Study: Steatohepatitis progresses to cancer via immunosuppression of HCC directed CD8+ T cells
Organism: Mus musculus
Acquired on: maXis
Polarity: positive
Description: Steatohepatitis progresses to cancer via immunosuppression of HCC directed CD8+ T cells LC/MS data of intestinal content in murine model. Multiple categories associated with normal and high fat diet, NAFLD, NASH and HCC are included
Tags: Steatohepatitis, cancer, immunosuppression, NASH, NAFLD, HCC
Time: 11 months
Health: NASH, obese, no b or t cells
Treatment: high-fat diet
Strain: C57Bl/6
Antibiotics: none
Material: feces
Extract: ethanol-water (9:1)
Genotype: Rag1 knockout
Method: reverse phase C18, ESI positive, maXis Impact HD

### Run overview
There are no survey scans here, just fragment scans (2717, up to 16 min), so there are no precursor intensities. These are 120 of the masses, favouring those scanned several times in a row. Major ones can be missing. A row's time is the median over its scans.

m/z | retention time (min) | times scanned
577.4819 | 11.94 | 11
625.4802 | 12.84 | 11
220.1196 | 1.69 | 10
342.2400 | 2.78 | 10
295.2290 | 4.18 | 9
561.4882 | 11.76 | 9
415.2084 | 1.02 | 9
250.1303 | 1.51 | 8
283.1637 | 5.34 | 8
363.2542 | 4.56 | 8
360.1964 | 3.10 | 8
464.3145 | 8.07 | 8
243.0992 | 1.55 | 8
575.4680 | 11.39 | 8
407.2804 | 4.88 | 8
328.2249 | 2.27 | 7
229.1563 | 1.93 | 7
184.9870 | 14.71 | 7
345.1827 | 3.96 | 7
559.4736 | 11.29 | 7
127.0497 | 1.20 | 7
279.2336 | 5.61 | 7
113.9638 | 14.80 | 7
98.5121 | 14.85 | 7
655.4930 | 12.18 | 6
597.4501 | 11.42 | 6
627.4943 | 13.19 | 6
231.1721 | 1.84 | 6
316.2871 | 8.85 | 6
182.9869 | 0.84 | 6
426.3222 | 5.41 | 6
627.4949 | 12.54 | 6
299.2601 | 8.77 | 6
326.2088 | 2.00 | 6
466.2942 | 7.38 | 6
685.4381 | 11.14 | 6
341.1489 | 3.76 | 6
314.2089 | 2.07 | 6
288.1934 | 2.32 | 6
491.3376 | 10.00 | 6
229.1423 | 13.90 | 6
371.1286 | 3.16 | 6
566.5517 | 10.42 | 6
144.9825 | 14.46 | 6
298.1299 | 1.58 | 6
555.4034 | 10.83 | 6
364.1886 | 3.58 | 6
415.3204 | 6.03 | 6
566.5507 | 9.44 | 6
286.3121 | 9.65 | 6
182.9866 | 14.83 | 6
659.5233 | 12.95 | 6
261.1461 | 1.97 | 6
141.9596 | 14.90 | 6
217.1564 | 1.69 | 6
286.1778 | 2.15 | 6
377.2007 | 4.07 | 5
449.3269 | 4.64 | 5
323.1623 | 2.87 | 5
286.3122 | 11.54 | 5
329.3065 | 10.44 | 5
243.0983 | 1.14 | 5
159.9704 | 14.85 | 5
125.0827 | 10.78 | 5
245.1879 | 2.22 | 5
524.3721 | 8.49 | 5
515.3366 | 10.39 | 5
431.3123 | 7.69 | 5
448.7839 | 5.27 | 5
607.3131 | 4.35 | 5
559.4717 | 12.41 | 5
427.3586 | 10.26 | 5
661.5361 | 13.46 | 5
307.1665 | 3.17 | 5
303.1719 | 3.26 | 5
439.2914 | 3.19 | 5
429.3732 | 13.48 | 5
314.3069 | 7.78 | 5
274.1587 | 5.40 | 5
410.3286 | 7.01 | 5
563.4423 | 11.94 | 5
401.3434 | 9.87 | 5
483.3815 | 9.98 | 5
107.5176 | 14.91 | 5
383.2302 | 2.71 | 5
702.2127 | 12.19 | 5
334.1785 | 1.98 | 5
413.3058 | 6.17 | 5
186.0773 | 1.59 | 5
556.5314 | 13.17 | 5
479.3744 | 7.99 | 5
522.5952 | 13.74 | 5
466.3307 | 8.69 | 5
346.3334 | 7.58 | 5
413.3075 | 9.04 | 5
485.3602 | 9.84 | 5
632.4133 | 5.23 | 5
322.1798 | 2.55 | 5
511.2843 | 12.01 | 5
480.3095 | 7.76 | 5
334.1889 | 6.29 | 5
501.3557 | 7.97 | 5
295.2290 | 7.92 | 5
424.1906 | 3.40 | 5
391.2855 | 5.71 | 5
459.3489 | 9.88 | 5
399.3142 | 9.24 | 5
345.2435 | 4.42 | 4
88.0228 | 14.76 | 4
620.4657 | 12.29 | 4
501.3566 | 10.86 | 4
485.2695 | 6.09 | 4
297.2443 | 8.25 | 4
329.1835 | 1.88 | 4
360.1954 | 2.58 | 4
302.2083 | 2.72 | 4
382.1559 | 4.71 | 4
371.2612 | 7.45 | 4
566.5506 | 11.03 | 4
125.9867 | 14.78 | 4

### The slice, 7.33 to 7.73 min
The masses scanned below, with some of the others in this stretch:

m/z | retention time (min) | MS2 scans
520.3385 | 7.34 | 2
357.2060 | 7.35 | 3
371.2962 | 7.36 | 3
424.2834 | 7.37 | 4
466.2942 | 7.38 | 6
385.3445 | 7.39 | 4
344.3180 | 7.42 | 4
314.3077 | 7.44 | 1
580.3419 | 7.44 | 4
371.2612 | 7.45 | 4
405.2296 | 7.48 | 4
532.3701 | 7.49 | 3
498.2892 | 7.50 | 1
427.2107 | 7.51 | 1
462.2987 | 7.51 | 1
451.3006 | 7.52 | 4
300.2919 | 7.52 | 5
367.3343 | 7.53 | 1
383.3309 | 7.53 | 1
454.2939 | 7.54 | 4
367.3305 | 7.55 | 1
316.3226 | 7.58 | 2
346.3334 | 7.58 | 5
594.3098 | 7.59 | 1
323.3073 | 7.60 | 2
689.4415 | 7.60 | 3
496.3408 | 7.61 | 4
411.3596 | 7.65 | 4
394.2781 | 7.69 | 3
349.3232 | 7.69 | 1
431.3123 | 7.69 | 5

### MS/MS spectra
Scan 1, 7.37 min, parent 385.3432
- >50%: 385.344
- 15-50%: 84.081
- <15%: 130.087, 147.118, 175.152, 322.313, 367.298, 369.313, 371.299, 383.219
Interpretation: Ion formula C22H45N2O3+; adduct and structure open. This scan alone may not settle the call.

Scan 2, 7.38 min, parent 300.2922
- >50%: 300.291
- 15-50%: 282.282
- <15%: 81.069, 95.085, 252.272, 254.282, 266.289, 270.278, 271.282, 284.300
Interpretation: Tentative composition C18H38NO2+.

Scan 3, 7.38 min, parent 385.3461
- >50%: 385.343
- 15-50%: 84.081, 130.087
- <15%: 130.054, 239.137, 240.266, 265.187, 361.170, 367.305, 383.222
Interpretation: Tentative composition C22H45N2O3+. This scan alone may not settle the call.

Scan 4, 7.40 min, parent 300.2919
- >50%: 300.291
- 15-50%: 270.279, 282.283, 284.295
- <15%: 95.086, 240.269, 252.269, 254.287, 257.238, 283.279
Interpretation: Tentative composition C18H38NO2+.

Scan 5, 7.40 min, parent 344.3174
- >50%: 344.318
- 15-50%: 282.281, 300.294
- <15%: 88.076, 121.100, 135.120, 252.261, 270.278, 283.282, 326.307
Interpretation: Tentative composition C20H42NO3+.

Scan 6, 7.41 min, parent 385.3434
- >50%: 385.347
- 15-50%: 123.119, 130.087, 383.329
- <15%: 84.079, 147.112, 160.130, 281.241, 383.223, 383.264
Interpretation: Ion formula C22H45N2O3+; adduct and structure open. This scan alone may not settle the call.

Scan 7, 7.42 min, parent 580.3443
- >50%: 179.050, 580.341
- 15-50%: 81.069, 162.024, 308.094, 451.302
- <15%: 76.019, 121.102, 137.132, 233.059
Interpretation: Tentatively CC(C)=CCCC(C)=CCCC(C)=CCCC(C)=CCSCC(NC(=O)CCC(N)C(=O)O)C(=O)NCC(=O)O or a related isomer (C30H49N3O6S, [M+H]+). (p = 0.63). Class: Carboxylic acids and derivatives.
Peak formulas, by exact mass: 81.069 C6H9+ | 121.102 C9H13+ | 137.132 C10H17+ | 580.341 C30H50N3O6S+ precursor

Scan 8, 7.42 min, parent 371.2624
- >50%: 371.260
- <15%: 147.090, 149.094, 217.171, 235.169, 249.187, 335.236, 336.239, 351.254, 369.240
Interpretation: Tentative composition C24H35O3+. This scan alone may not settle the call.

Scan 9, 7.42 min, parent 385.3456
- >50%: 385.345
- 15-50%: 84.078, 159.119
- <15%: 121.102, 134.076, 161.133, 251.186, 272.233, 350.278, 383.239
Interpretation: Tentative composition C22H45N2O3+. This scan alone may not settle the call.

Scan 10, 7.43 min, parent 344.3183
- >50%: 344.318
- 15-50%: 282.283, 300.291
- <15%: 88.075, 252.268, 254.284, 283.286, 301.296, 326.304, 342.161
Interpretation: Ion C20H42NO3+, likely [M+H]+ of C20H41NO3; structure open. (p = 0.70).
Chance of each structure for C20H41NO3 [M+H]+: 4-(hydroxymethyl)-2-methyl-6-tetradecyl-1,3-oxazinan-5-ol, CCCCCCCCCCCCCCC1OC(C)NC(CO)C1O: 0.10 | other: 0.90
Peak formulas, by exact mass: 88.075 C4H10NO+ | 252.268 C17H34N+ (C3H8O3 lost) | 254.284 C17H36N+ (C3H6O3 lost) | 300.291 C18H38NO2+ (C2H4O lost) | 326.304 C20H40NO2+ (H2O lost) | 344.318 C20H42NO3+ precursor

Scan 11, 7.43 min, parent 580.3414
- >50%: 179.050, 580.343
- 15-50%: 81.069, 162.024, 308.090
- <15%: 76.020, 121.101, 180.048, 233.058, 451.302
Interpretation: Tentatively CC(C)=CCCC(C)=CCCC(C)=CCCC(C)=CCSCC(NC(=O)CCC(N)C(=O)O)C(=O)NCC(=O)O or a related isomer (C30H49N3O6S, [M+H]+). (p = 0.64). Class: Carboxylic acids and derivatives.
Peak formulas, by exact mass: 76.020 C2H6NS+ | 81.069 C6H9+ | 121.101 C9H13+ | 580.343 C30H50N3O6S+ precursor

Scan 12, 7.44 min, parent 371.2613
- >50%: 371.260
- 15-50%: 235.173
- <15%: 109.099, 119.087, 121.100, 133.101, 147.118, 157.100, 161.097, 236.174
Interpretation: Ion formula C24H35O3+; adduct and structure open. This scan alone may not settle the call.

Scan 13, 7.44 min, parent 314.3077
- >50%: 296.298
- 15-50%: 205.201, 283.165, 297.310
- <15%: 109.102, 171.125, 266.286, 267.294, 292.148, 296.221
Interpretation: Ion formula C19H40NO2+; adduct and structure open. This scan alone may not settle the call.

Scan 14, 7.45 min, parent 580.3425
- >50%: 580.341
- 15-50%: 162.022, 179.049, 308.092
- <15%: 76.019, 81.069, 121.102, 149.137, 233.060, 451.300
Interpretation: Tentatively CC(C)=CCCC(C)=CCCC(C)=CCCC(C)=CCSCC(NC(=O)CCC(N)C(=O)O)C(=O)NCC(=O)O or a related isomer (C30H49N3O6S, [M+H]+). (p = 0.63). Class: Carboxylic acids and derivatives.
Peak formulas, by exact mass: 81.069 C6H9+ | 121.102 C9H13+ | 162.022 C5H8NO3S+ | 451.300 C25H43N2O3S+ | 580.341 C30H50N3O6S+ precursor

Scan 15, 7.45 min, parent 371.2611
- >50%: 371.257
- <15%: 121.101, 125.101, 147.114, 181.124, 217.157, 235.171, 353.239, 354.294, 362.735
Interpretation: Ion formula C24H35O3+; adduct and structure open. This scan alone may not settle the call.

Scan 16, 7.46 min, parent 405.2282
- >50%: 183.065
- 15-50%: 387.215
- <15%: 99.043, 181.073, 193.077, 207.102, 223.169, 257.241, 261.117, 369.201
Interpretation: Tentative composition C23H33O6+. This scan alone may not settle the call. (p = 0.77).
Peak formulas, by exact mass: 99.043 C5H7O2+ | 183.065 C9H11O4+ | 207.102 C12H15O3+ | 223.169 C14H23O2+ | 387.215 C23H31O5+ (H2O lost)

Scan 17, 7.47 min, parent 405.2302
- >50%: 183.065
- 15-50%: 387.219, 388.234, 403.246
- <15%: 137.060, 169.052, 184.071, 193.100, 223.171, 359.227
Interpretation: Tentative composition C23H33O6+. This scan alone may not settle the call. (p = 0.71).
Peak formulas, by exact mass: 137.060 C8H9O2+ | 183.065 C9H11O4+ | 193.100 C15H13+ | 223.171 C14H23O2+ | 387.219 C23H31O5+ (H2O lost)

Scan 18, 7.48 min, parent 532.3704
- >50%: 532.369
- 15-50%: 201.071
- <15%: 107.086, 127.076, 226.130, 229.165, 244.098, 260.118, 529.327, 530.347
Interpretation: Small ions: 107.086 C8H11+.

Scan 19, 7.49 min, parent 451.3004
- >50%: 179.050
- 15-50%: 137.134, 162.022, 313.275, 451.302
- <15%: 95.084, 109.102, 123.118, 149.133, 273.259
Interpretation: Tentative composition C25H43N2O3S+. This scan alone may not settle the call. (p = 0.69).
Peak formulas, by exact mass: 95.084 C7H11+ | 109.102 C8H13+ | 123.118 C9H15+ | 137.134 C10H17+ | 149.133 C11H17+ | 162.022 C5H8NO3S+ | 313.275 C19H37O3+ | 451.302 C25H43N2O3S+ precursor

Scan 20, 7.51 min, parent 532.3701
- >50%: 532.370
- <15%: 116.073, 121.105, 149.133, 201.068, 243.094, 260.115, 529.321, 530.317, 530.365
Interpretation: Small ions: 149.133 C11H17+.

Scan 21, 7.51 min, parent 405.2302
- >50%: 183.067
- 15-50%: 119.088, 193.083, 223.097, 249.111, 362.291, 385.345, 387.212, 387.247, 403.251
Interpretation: Tentative composition C23H33O6+. This scan alone may not settle the call. Some main peaks are unassigned, so the spectrum may be mixed.

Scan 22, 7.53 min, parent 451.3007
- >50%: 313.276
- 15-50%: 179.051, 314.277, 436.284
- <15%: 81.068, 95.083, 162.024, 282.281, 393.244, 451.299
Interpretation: Tentative composition C22H45NO6P+. What was isolated is the M+1 isotope of that ion. (p = 0.67)

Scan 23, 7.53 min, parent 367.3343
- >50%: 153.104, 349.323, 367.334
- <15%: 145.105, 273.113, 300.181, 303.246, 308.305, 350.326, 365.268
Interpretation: Tentative composition C22H43N2O2+. This scan alone may not settle the call. (p = 0.82).
Peak formulas, by exact mass: 153.104 C8H13N2O+ | 349.323 C22H41N2O+ (H2O lost) | 367.334 C22H43N2O2+ precursor

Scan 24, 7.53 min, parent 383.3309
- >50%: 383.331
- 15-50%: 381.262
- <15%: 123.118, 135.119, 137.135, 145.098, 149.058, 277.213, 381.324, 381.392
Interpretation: Tentative composition C27H43O+. This scan alone may not settle the call.

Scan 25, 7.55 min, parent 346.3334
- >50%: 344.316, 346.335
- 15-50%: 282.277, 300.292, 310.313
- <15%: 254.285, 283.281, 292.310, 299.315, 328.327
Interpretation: Tentative composition C20H44NO3+. This scan alone may not settle the call.

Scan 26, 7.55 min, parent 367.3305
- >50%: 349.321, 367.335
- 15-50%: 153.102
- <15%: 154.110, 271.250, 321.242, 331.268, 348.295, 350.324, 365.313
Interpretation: Tentative composition C22H43N2O2+. This scan alone may not settle the call. (p = 0.83).
Peak formulas, by exact mass: 153.102 C8H13N2O+ | 349.321 C22H41N2O+ (H2O lost) | 367.335 C22H43N2O2+ precursor

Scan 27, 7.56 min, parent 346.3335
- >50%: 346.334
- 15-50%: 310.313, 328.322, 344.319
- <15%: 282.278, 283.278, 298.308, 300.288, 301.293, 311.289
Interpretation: Tentative composition C20H44NO3+. This scan alone may not settle the call.

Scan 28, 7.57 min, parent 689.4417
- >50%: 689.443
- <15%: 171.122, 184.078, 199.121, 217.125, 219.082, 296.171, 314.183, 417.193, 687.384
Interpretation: Unassigned.

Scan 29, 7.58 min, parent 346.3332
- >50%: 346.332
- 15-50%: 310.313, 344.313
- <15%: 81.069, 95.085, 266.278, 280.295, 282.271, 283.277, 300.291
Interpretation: Tentative composition C20H44NO3+. This scan alone may not settle the call.

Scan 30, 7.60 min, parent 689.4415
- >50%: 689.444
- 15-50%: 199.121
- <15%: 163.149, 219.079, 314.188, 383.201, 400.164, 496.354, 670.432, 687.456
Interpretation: Small ions: 163.149 C12H19+.

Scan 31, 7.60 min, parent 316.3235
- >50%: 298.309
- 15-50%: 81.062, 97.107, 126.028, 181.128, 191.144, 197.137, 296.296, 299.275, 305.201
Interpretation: Tentative composition C19H42NO2+. This scan alone may not settle the call.

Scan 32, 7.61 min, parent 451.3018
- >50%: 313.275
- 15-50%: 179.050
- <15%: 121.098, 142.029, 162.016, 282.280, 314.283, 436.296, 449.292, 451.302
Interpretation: Tentative composition C22H45NO6P+. What was isolated is the M+1 isotope of that ion. (p = 0.62)

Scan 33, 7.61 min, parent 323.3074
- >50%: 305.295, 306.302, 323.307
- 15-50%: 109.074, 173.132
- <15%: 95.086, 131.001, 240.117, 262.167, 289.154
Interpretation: Tentative composition C20H39N2O+. This scan alone may not settle the call.

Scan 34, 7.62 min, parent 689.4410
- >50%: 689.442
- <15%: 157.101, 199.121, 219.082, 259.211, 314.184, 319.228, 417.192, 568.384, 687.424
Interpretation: Unknown.

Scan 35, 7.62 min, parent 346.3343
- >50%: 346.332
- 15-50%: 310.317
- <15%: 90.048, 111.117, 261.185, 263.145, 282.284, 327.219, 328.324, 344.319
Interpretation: Tentative composition C20H44NO3+. This scan alone may not settle the call.

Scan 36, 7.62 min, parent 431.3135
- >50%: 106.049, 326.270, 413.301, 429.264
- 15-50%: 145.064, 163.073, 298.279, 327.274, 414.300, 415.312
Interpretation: Tentative composition C22H43N2O6+. This scan alone may not settle the call. (p = 0.74).
Peak formulas, by exact mass: 106.049 C3H8NO3+ | 145.064 C10H9O+ | 163.073 C5H11N2O4+ | 326.270 C19H36NO3+ | 413.301 C22H41N2O5+ (H2O lost)

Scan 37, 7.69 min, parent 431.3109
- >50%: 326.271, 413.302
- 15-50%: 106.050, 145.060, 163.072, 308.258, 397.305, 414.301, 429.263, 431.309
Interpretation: Ion C22H43N2O6+, likely [M+H]+ of C22H42N2O6; structure open. (p = 0.95).
Chance of each structure for C22H42N2O6 [M+H]+: N-3-hydroxy-13-methyl-hexadecanoyl glycyl-serine, CC(C)CCCCCCCCCCCC(O)CC(=O)NCC(=O)NC(CO)C(=O)O: 0.46 | CCCCCCCCCCCCCCC(O)CC(=O)NCC(=O)NC(CO)C(=O)O (in silico): 0.04 | other: 0.50
Peak formulas, by exact mass: 106.050 C3H8NO3+ | 145.060 C5H9N2O3+ | 163.072 C5H11N2O4+ | 308.258 C19H34NO2+ | 326.271 C19H36NO3+ | 413.302 C22H41N2O5+ (H2O lost) | 431.309 C22H43N2O6+ precursor

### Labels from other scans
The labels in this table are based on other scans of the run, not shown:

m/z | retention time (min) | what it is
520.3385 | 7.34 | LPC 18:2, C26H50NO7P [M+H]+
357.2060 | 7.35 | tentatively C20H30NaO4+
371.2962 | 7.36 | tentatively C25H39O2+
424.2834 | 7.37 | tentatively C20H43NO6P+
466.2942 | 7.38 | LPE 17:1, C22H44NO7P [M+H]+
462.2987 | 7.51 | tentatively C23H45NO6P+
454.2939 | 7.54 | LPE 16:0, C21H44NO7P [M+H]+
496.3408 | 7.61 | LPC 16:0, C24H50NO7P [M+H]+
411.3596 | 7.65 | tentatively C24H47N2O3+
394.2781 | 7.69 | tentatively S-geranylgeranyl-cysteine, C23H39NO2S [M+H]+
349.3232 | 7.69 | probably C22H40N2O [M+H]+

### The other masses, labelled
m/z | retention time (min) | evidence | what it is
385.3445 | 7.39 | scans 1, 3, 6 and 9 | probably C22H45N2O3+
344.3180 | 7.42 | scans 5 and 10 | probably C20H41NO3 [M+H]+
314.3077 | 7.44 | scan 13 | probably C19H40NO2+
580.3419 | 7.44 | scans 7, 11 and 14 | tentatively CC(C)=CCCC(C)=CCCC(C)=CCCC(C)=CCSCC(NC(=O)CCC(N)C(=O)O)C(=O)NCC(=O)O or an isomer, C30H49N3O6S [M+H]+
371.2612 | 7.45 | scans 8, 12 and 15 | tentatively C24H35O3+
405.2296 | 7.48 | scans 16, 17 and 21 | tentatively C23H33O6+
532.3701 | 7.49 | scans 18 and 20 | unknown
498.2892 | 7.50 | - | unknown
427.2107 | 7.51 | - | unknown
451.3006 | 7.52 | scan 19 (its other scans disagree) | tentatively C25H43N2O3S+
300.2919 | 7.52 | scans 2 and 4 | tentatively C18H38NO2+
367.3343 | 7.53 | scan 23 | tentatively C22H43N2O2+
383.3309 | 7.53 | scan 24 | tentatively C27H43O+
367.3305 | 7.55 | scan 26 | tentatively C22H43N2O2+
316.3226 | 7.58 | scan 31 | tentatively C19H42NO2+
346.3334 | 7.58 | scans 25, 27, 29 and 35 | tentatively C20H44NO3+
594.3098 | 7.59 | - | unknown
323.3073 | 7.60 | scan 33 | tentatively C20H39N2O+
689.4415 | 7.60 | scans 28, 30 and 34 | unknown
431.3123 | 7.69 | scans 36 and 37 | probably C22H42N2O6 [M+H]+